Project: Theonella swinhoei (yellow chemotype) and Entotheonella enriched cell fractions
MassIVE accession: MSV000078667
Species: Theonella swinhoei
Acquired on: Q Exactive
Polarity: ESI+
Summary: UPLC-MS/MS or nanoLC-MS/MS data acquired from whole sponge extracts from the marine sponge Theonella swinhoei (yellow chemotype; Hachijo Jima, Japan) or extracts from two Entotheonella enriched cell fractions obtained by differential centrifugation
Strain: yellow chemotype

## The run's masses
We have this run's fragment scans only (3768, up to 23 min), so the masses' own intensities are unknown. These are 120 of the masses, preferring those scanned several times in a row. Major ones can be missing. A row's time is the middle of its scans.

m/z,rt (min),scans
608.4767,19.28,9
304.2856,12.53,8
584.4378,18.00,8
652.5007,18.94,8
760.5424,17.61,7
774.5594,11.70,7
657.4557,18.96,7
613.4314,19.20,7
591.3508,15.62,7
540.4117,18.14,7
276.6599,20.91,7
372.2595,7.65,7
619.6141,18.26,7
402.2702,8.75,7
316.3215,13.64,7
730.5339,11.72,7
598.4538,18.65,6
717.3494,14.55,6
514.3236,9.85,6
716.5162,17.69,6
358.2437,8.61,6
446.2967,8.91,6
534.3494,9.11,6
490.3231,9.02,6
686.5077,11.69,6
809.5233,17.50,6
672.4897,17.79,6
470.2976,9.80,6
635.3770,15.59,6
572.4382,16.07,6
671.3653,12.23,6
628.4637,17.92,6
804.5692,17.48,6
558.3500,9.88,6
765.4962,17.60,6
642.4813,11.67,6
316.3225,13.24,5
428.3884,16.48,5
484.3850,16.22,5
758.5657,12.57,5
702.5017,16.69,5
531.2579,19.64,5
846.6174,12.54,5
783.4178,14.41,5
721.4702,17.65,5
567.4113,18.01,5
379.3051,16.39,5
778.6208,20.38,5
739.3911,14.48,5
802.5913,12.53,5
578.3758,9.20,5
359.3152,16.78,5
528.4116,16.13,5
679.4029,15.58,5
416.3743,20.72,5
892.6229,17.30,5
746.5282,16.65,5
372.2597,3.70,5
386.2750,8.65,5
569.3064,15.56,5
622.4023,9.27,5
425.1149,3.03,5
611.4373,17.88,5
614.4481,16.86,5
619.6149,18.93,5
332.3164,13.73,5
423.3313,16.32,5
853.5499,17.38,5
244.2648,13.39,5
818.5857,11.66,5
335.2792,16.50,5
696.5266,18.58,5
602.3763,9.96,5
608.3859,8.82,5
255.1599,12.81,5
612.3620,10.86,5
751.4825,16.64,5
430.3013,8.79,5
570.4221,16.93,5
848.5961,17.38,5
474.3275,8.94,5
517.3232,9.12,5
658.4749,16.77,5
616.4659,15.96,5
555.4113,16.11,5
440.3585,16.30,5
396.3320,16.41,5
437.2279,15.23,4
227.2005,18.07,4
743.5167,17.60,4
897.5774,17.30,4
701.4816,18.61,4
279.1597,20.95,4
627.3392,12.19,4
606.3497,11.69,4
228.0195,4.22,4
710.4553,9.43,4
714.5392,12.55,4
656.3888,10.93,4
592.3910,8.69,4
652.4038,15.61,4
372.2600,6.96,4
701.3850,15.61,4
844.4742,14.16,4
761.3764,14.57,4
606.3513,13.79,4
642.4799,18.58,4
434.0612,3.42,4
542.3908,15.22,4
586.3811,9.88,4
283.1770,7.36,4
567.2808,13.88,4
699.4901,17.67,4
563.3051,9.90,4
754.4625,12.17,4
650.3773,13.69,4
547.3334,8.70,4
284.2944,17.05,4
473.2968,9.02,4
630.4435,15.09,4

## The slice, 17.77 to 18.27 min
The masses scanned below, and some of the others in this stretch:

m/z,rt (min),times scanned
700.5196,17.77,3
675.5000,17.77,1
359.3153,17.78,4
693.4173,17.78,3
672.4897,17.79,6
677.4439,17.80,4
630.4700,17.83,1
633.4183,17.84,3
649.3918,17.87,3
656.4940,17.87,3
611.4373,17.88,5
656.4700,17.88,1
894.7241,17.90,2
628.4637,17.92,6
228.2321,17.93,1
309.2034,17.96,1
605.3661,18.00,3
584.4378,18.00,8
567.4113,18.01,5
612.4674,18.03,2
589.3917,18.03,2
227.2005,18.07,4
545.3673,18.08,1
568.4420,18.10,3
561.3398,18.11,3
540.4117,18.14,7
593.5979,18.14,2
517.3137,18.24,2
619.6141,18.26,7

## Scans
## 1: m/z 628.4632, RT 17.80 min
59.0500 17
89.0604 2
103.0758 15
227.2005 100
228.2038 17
Ion C31H66NO11+, likely [M+NH4]+ of C31H62O11; structure open. (p = 0.97).
Ranked candidates for C31H62O11 [M+NH4]+: 58% CCCCCCCCCCCC(=O)OCCOCCOCCOCCOCCOCCOCCOCCOCCOC | 42% not listed
Peaks: 59.0500 = C3H7O+ | 103.0758 = C5H11O2+ | 227.2005 = C14H27O2+

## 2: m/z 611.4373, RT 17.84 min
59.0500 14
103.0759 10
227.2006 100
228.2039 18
Elutes with scan 1, and together they fit one molecule, C31H62O11, as [M+NH4]+ there and [M+H]+ here. [M+H]+ of C31H62O11; probably CCCCCCCCCCCC(=O)OCCOCCOCCOCCOCCOCCOCCOCCOCCOC or a near isomer. (p = 0.71).
Peaks: 59.0500 = C3H7O+ | 103.0759 = C5H11O2+ | 227.2006 = C14H27O2+

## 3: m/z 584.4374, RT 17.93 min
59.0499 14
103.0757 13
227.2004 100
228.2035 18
Tentatively CCCCCCCCCCCC(=O)OCCOCCOCCOCCOCCOCCOCCOCCOC or a related isomer (C29H58O10, [M+NH4]+). (p = 0.54).
Peaks: 59.0499 = C3H7O+ | 103.0757 = C5H11O2+ | 227.2004 = C14H27O2+

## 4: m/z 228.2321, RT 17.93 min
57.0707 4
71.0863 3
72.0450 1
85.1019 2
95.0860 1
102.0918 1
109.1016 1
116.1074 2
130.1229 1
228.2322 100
Ion C14H30NO+, likely [M+H]+ of C14H29NO; structure open. (p = 0.85).
Ranked candidates for C14H29NO [M+H]+: 11% N-dodecylacetamide, CCCCCCCCCCCCNC(C)=O | 3% Tetradecanamide, CCCCCCCCCCCCCC(N)=O | 86% not listed
Peaks: 57.0707 = C4H9+ | 71.0863 = C5H11+ | 72.0450 = C3H6NO+ | 85.1019 = C6H13+ | 95.0860 = C7H11+ | 102.0918 = C5H12NO+ | 109.1016 = C8H13+ | 116.1074 = C6H14NO+ | 130.1229 = C7H16NO+ (loss of C7H14) | 228.2322 = C14H30NO+ precursor

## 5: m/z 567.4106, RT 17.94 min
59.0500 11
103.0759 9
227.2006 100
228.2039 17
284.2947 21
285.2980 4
Elutes with scan 3, and the two masses fit one molecule, C29H58O10, as [M+NH4]+ there and [M+H]+ here. Tentatively CCCCCCCCCCCC(=O)OCCOCCOCCOCCOCCOCCOCCOCCOC or a related isomer (C29H58O10, [M+H]+). (p = 0.69).
Peaks: 59.0500 = C3H7O+ | 103.0759 = C5H11O2+ | 227.2006 = C14H27O2+

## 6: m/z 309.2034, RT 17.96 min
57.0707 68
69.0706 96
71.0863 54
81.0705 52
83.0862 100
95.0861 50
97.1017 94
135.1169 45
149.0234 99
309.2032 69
Ion formula probably C16H30NaO4+. A better scan would help confirm this. (p = 0.71).
Peaks: 57.0707 = C4H9+ | 69.0706 = C5H9+ | 71.0863 = C5H11+ | 81.0705 = C6H9+ | 83.0862 = C6H11+ | 95.0861 = C7H11+ | 97.1017 = C7H13+ | 135.1169 = C10H15+ | 309.2032 = C16H30NaO4+ precursor

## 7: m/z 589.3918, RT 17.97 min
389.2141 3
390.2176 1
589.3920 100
Comes out with scan 3, and the two masses fit one molecule, C29H58O10, as [M+NH4]+ there and [M+Na]+ here. Tentatively CCCCCCCCCCCC(=O)OCCOCCOCCOCCOCCOCCOCCOCCOC or a related isomer (C29H58O10, [M+Na]+). (p = 0.68). Likely class: Fatty Acyls. Another ion of the same compound would help confirm this.
Peaks: 389.2141 = C17H34NaO8+ | 589.3920 = C29H58NaO10+ precursor

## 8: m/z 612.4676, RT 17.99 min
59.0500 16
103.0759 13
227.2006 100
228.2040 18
Ion C31H66NO10+, likely [M+NH4]+ of C31H62O10; structure open. (p = 0.99).
Ranked candidates for C31H62O10 [M+NH4]+: 48% CCCCCCCCCCCC(=O)OCCOCCOCCOCCOCCOCCOCCOCCOC(C)C | 52% not listed
Peaks: 59.0500 = C3H7O+ | 103.0759 = C5H11O2+ | 227.2006 = C14H27O2+

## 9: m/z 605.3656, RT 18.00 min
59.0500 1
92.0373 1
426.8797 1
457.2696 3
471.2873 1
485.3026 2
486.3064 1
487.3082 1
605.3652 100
Comes out with scan 3, and together they fit one molecule, C29H58O10, as [M+NH4]+ there and [M+K]+ here. The ion is then C29H58KO10+.

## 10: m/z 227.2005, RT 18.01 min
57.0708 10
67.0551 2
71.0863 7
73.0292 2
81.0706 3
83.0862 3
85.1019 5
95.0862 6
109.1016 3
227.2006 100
Ion formula C14H27O2+; adduct and structure open. (p = 1.00). Likely class: Fatty Acyls. May be an in-source fragment.
Peaks: 57.0708 = C4H9+ | 67.0551 = C5H7+ | 71.0863 = C5H11+ | 73.0292 = C3H5O2+ | 81.0706 = C6H9+ | 83.0862 = C6H11+ | 85.1019 = C6H13+ | 95.0862 = C7H11+ | 109.1016 = C8H13+ | 227.2006 = C14H27O2+ precursor

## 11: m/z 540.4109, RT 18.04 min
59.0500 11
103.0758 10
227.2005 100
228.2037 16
Tentatively CCCCCCCCCCCC(=O)OCCOCCOCCOCCOCCOCCOCCOC or a related isomer (C27H54O9, [M+NH4]+). (p = 0.50).
Peaks: 59.0500 = C3H7O+ | 103.0758 = C5H11O2+ | 227.2005 = C14H27O2+

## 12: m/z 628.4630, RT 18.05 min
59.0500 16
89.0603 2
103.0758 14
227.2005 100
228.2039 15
This mass peaks at the same time as that of scan 2, and the two masses fit one molecule, C31H62O11, as [M+H]+ there and [M+NH4]+ here. That would make the ion C31H66NO11+.
Ranked candidates for C31H62O11 [M+NH4]+: 58% CCCCCCCCCCCC(=O)OCCOCCOCCOCCOCCOCCOCCOCCOCCOC | 42% not listed
Peaks: 59.0500 = C3H7O+ | 103.0758 = C5H11O2+ | 227.2005 = C14H27O2+

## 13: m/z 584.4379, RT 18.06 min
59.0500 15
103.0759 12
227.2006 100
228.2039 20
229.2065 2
Tentatively CCCCCCCCCCCC(=O)OCCOCCOCCOCCOCCOCCOCCOCCOC or a related isomer (C29H58O10, [M+NH4]+). (p = 0.54).
Peaks: 59.0500 = C3H7O+ | 103.0759 = C5H11O2+ | 227.2006 = C14H27O2+

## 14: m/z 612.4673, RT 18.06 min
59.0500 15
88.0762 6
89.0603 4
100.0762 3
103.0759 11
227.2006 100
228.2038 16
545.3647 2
Ion C31H66NO10+, likely [M+NH4]+ of C31H62O10; structure open. (p = 0.98).
Ranked candidates for C31H62O10 [M+NH4]+: 48% CCCCCCCCCCCC(=O)OCCOCCOCCOCCOCCOCCOCCOCCOC(C)C | 52% not listed
Peaks: 59.0500 = C3H7O+ | 89.0603 = C4H9O2+ | 103.0759 = C5H11O2+ | 227.2006 = C14H27O2+

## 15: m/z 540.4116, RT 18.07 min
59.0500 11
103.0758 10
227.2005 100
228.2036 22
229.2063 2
Tentatively CCCCCCCCCCCC(=O)OCCOCCOCCOCCOCCOCCOCCOC or a related isomer (C27H54O9, [M+NH4]+). (p = 0.50).
Peaks: 59.0500 = C3H7O+ | 103.0758 = C5H11O2+ | 227.2005 = C14H27O2+

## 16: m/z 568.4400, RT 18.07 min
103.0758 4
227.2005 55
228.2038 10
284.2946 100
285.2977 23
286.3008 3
Ion formula probably C29H62NO9+. A better scan would help confirm this. (p = 0.69).
Peaks: 103.0758 = C5H11O2+ | 227.2005 = C14H27O2+ | 284.2946 = C18H38NO+

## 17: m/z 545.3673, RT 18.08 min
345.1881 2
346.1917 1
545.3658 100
Elutes with scan 11, and the two masses fit one molecule, C27H54O9, as [M+NH4]+ there and [M+Na]+ here. Tentatively CCCCCCCCCCCC(=O)OCCOCCOCCOCCOCCOCCOCCOC or a related isomer (C27H54O9, [M+Na]+). Another ion of the same compound would help confirm this. (p = 0.66).
Peaks: 345.1881 = C15H30NaO7+ | 545.3658 = C27H54NaO9+ precursor

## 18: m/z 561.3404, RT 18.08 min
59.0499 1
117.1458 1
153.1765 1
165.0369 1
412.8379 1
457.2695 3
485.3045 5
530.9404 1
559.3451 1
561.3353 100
Appears at about the same time as scan 11, and the two masses fit one molecule, C27H54O9, as [M+NH4]+ there and [M+K]+ here. Without that clue: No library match. No confident formula. Fragments with one fitting formula: 59.0499 C3H7O+.

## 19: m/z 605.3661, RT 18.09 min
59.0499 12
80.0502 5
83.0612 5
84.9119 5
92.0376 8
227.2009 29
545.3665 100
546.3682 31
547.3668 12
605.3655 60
Comes out with scan 3, and together they fit one molecule, C29H58O10, as [M+NH4]+ there and [M+K]+ here. So this ion is probably C29H58KO10+.

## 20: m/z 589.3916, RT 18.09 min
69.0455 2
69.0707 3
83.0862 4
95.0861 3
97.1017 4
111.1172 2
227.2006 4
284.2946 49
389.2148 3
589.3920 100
Appears at about the same time as scan 3, and the two masses fit one molecule, C29H58O10, as [M+NH4]+ there and [M+Na]+ here. So this ion is probably C29H58NaO10+.

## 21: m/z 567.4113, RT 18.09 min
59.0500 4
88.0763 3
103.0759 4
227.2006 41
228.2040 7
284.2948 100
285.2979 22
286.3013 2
Comes out with scan 3, and together they fit one molecule, C29H58O10, as [M+NH4]+ there and [M+H]+ here. So this ion is probably C29H59O10+.

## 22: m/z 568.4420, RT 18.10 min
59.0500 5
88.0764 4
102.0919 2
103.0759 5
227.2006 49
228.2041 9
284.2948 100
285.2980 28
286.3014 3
Ion formula C29H62NO9+; adduct and structure open. A better scan would help confirm this. (p = 0.95).
Peaks: 59.0500 = C3H7O+ | 103.0759 = C5H11O2+ | 227.2006 = C14H27O2+ | 284.2948 = C18H38NO+

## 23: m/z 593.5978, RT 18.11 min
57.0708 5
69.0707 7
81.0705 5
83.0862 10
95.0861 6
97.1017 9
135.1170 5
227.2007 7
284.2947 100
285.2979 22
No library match. Ranked ion formulas (unconfirmed): C38H77N2O2+, score 0.64. The first would be C38H76N2O2 as [M+H]+. Assuming C38H77N2O2+: peaks explained: 284.2947 C18H38NO+, 227.2007 C14H27O2+, 135.1170 C10H15+, 97.1017 C7H13+, 95.0861 C7H11+, 83.0862 C6H11+, 81.0705 C6H9+, 69.0707 C5H9+, 57.0708 C4H9+.

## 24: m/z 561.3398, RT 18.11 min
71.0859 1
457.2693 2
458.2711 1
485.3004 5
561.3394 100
Comes out with scan 11, and together they fit one molecule, C27H54O9, as [M+NH4]+ there and [M+K]+ here. That would make the ion C27H54KO9+.

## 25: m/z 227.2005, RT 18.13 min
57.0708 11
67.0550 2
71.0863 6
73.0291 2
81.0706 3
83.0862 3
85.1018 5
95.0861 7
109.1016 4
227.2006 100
Ion formula C14H27O2+; adduct and structure open. May be an in-source fragment. (p = 1.00).
Peaks: 57.0708 = C4H9+ | 67.0550 = C5H7+ | 71.0863 = C5H11+ | 73.0291 = C3H5O2+ | 81.0706 = C6H9+ | 83.0862 = C6H11+ | 85.1018 = C6H13+ | 95.0861 = C7H11+ | 109.1016 = C8H13+ | 227.2006 = C14H27O2+ precursor

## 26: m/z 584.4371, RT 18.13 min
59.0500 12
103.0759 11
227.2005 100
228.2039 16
Tentatively CCCCCCCCCCCC(=O)OCCOCCOCCOCCOCCOCCOCCOCCOC or a related isomer (C29H58O10, [M+NH4]+). (p = 0.54).
Peaks: 59.0500 = C3H7O+ | 103.0759 = C5H11O2+ | 227.2005 = C14H27O2+

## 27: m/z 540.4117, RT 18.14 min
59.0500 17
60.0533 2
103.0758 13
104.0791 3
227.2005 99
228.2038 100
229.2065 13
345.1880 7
Ion C27H58NO9+, likely [M+NH4]+ of C27H54O9; structure open. (p = 0.91). Likely class: Fatty Acyls.
Ranked candidates for C27H54O9 [M+NH4]+: 62% CCCCCCCCCCCC(=O)OCCOCCOCCOCCOCCOCCOCCOC | 38% not listed
Peaks: 59.0500 = C3H7O+ | 103.0758 = C5H11O2+ | 227.2005 = C14H27O2+

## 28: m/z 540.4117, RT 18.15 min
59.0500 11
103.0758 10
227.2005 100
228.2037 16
Tentatively CCCCCCCCCCCC(=O)OCCOCCOCCOCCOCCOCCOCCOC or a related isomer (C27H54O9, [M+NH4]+). (p = 0.50). Likely class: Fatty Acyls.
Peaks: 59.0500 = C3H7O+ | 103.0758 = C5H11O2+ | 227.2005 = C14H27O2+

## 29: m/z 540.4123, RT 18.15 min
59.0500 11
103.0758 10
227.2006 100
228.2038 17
Tentatively CCCCCCCCCCCC(=O)OCCOCCOCCOCCOCCOCCOCCOC or a related isomer (C27H54O9, [M+NH4]+). (p = 0.50).
Peaks: 59.0500 = C3H7O+ | 103.0758 = C5H11O2+ | 227.2006 = C14H27O2+

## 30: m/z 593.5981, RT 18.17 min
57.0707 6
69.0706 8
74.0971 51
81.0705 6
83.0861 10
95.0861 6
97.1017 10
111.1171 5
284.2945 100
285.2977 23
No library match. Ranked ion formulas (unconfirmed): C38H77N2O2+, score 0.64. The first would be C38H76N2O2 as [M+H]+. Assuming C38H77N2O2+: assigned product ions: 284.2945 C18H38NO+, 111.1171 C8H15+, 97.1017 C7H13+, 95.0861 C7H11+, 83.0861 C6H11+, 81.0705 C6H9+, 74.0971 C4H12N+, 69.0706 C5H9+, 57.0707 C4H9+.

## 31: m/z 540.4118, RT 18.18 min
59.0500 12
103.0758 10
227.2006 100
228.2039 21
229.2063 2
Tentatively CCCCCCCCCCCC(=O)OCCOCCOCCOCCOCCOCCOCCOC or a related isomer (C27H54O9, [M+NH4]+). (p = 0.50).
Peaks: 59.0500 = C3H7O+ | 103.0758 = C5H11O2+ | 227.2006 = C14H27O2+

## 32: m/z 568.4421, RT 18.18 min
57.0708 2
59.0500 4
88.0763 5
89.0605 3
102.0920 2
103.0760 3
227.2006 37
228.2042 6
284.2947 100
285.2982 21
Ion formula C29H62NO9+; adduct and structure open. A better scan would help confirm this. (p = 0.93).
Peaks: 59.0500 = C3H7O+ | 227.2006 = C14H27O2+ | 284.2947 = C18H38NO+

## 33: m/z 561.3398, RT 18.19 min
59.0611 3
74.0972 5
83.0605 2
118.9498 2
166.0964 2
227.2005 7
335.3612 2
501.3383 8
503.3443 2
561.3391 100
Elutes with scan 11, and the two masses fit one molecule, C27H54O9, as [M+NH4]+ there and [M+K]+ here. That would make the ion C27H54KO9+.

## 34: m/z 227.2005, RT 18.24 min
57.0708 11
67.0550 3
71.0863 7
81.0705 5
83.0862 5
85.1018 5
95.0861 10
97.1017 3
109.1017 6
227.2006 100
Ion formula C14H27O2+; adduct and structure open. (p = 1.00).
Peaks: 57.0708 = C4H9+ | 67.0550 = C5H7+ | 71.0863 = C5H11+ | 81.0705 = C6H9+ | 83.0862 = C6H11+ | 85.1018 = C6H13+ | 95.0861 = C7H11+ | 97.1017 = C7H13+ | 109.1017 = C8H13+ | 227.2006 = C14H27O2+ precursor

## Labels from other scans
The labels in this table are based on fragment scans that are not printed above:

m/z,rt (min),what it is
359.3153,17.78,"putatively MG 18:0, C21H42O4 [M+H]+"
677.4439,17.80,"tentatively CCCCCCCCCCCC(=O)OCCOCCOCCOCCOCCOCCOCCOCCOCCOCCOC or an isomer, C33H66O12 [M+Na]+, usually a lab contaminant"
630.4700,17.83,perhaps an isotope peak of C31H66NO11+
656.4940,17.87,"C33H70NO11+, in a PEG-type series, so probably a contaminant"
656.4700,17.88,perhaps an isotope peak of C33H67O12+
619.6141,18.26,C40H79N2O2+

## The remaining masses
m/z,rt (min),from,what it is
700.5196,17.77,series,"probably a PEG-type polymer or detergent, one of a series with steps of C2H4O"
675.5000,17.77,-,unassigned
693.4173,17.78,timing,"probably [M+K]+ of the molecule that gives 677.4439 (C33H66O12), usually a lab contaminant"
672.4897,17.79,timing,"probably [M+NH4]+ of the molecule that gives 677.4439 (C33H66O12), usually a lab contaminant"
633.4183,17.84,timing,"probably [M+Na]+ of the molecule that gives 611.4373 (C31H62O11), usually a lab contaminant"
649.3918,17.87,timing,"probably [M+K]+ of the molecule that gives 611.4373 (C31H62O11), usually a lab contaminant"
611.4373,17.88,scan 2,"likely CCCCCCCCCCCC(=O)OCCOCCOCCOCCOCCOCCOCCOCCOCCOC or an isomer, C31H62O11 [M+H]+, usually a lab contaminant"
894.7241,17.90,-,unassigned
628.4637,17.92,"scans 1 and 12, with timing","probably [M+NH4]+ of the molecule that gives 611.4373 (C31H62O11), usually a lab contaminant"
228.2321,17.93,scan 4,probably C14H29NO [M+H]+
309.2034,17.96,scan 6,tentatively C16H30NaO4+
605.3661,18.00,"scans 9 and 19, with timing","probably [M+K]+ of the molecule that gives 567.4113 (tentatively CCCCCCCCCCCC(=O)OCCOCCOCCOCCOCCOCCOCCOCCOC or an isomer), usually a lab contaminant"
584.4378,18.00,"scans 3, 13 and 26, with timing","probably [M+NH4]+ of the molecule that gives 567.4113 (tentatively CCCCCCCCCCCC(=O)OCCOCCOCCOCCOCCOCCOCCOCCOC or an isomer), usually a lab contaminant"
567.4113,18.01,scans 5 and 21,"tentatively CCCCCCCCCCCC(=O)OCCOCCOCCOCCOCCOCCOCCOCCOC or an isomer, C29H58O10 [M+H]+, usually a lab contaminant"
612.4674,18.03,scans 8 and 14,"probably C31H62O10 [M+NH4]+, in a PEG-type series, so probably a contaminant"
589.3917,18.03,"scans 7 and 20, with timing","probably [M+Na]+ of the molecule that gives 567.4113 (tentatively CCCCCCCCCCCC(=O)OCCOCCOCCOCCOCCOCCOCCOCCOC or an isomer), usually a lab contaminant"
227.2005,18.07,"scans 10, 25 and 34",C14H27O2+
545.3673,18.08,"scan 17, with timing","probably [M+Na]+ of the molecule that gives 540.4117 (tentatively CCCCCCCCCCCC(=O)OCCOCCOCCOCCOCCOCCOCCOC or an isomer), usually a lab contaminant"
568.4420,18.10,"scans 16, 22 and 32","tentatively C29H62NO9+, in a PEG-type series, so probably a contaminant"
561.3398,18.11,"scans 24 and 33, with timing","probably [M+K]+ of the molecule that gives 540.4117 (tentatively CCCCCCCCCCCC(=O)OCCOCCOCCOCCOCCOCCOCCOC or an isomer), usually a lab contaminant"
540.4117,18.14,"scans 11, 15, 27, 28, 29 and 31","tentatively CCCCCCCCCCCC(=O)OCCOCCOCCOCCOCCOCCOCCOC or an isomer, C27H54O9 [M+NH4]+, usually a lab contaminant"
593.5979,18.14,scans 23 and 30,unassigned
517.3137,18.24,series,"probably a PEG-type polymer or detergent, one of a series with steps of C2H4O"

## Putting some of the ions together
- At 17.80 min, 3 masses probably come from one molecule, tentatively CCCCCCCCCCCC(=O)OCCOCCOCCOCCOCCOCCOCCOCCOCCOCCOC or an isomer (C33H66O12), usually a lab contaminant: 677.4439 [M+Na]+, 672.4897 [M+NH4]+ and 693.4173 [M+K]+.
- At 17.88 min, 4 masses probably come from one molecule, likely CCCCCCCCCCCC(=O)OCCOCCOCCOCCOCCOCCOCCOCCOCCOC or an isomer (C31H62O11), usually a lab contaminant: 611.4373 [M+H]+, 633.4183 [M+Na]+, 628.4637 [M+NH4]+ and 649.3918 [M+K]+.
- At 18.01 min, 4 masses probably come from one molecule, tentatively CCCCCCCCCCCC(=O)OCCOCCOCCOCCOCCOCCOCCOCCOC or an isomer (C29H58O10), usually a lab contaminant: 567.4113 [M+H]+, 589.3917 [M+Na]+, 584.4378 [M+NH4]+ and 605.3661 [M+K]+.
- At 18.14 min, 3 masses probably come from one molecule, tentatively CCCCCCCCCCCC(=O)OCCOCCOCCOCCOCCOCCOCCOC or an isomer (C27H54O9), usually a lab contaminant: 540.4117 [M+NH4]+, 545.3673 [M+Na]+ and 561.3398 [M+K]+.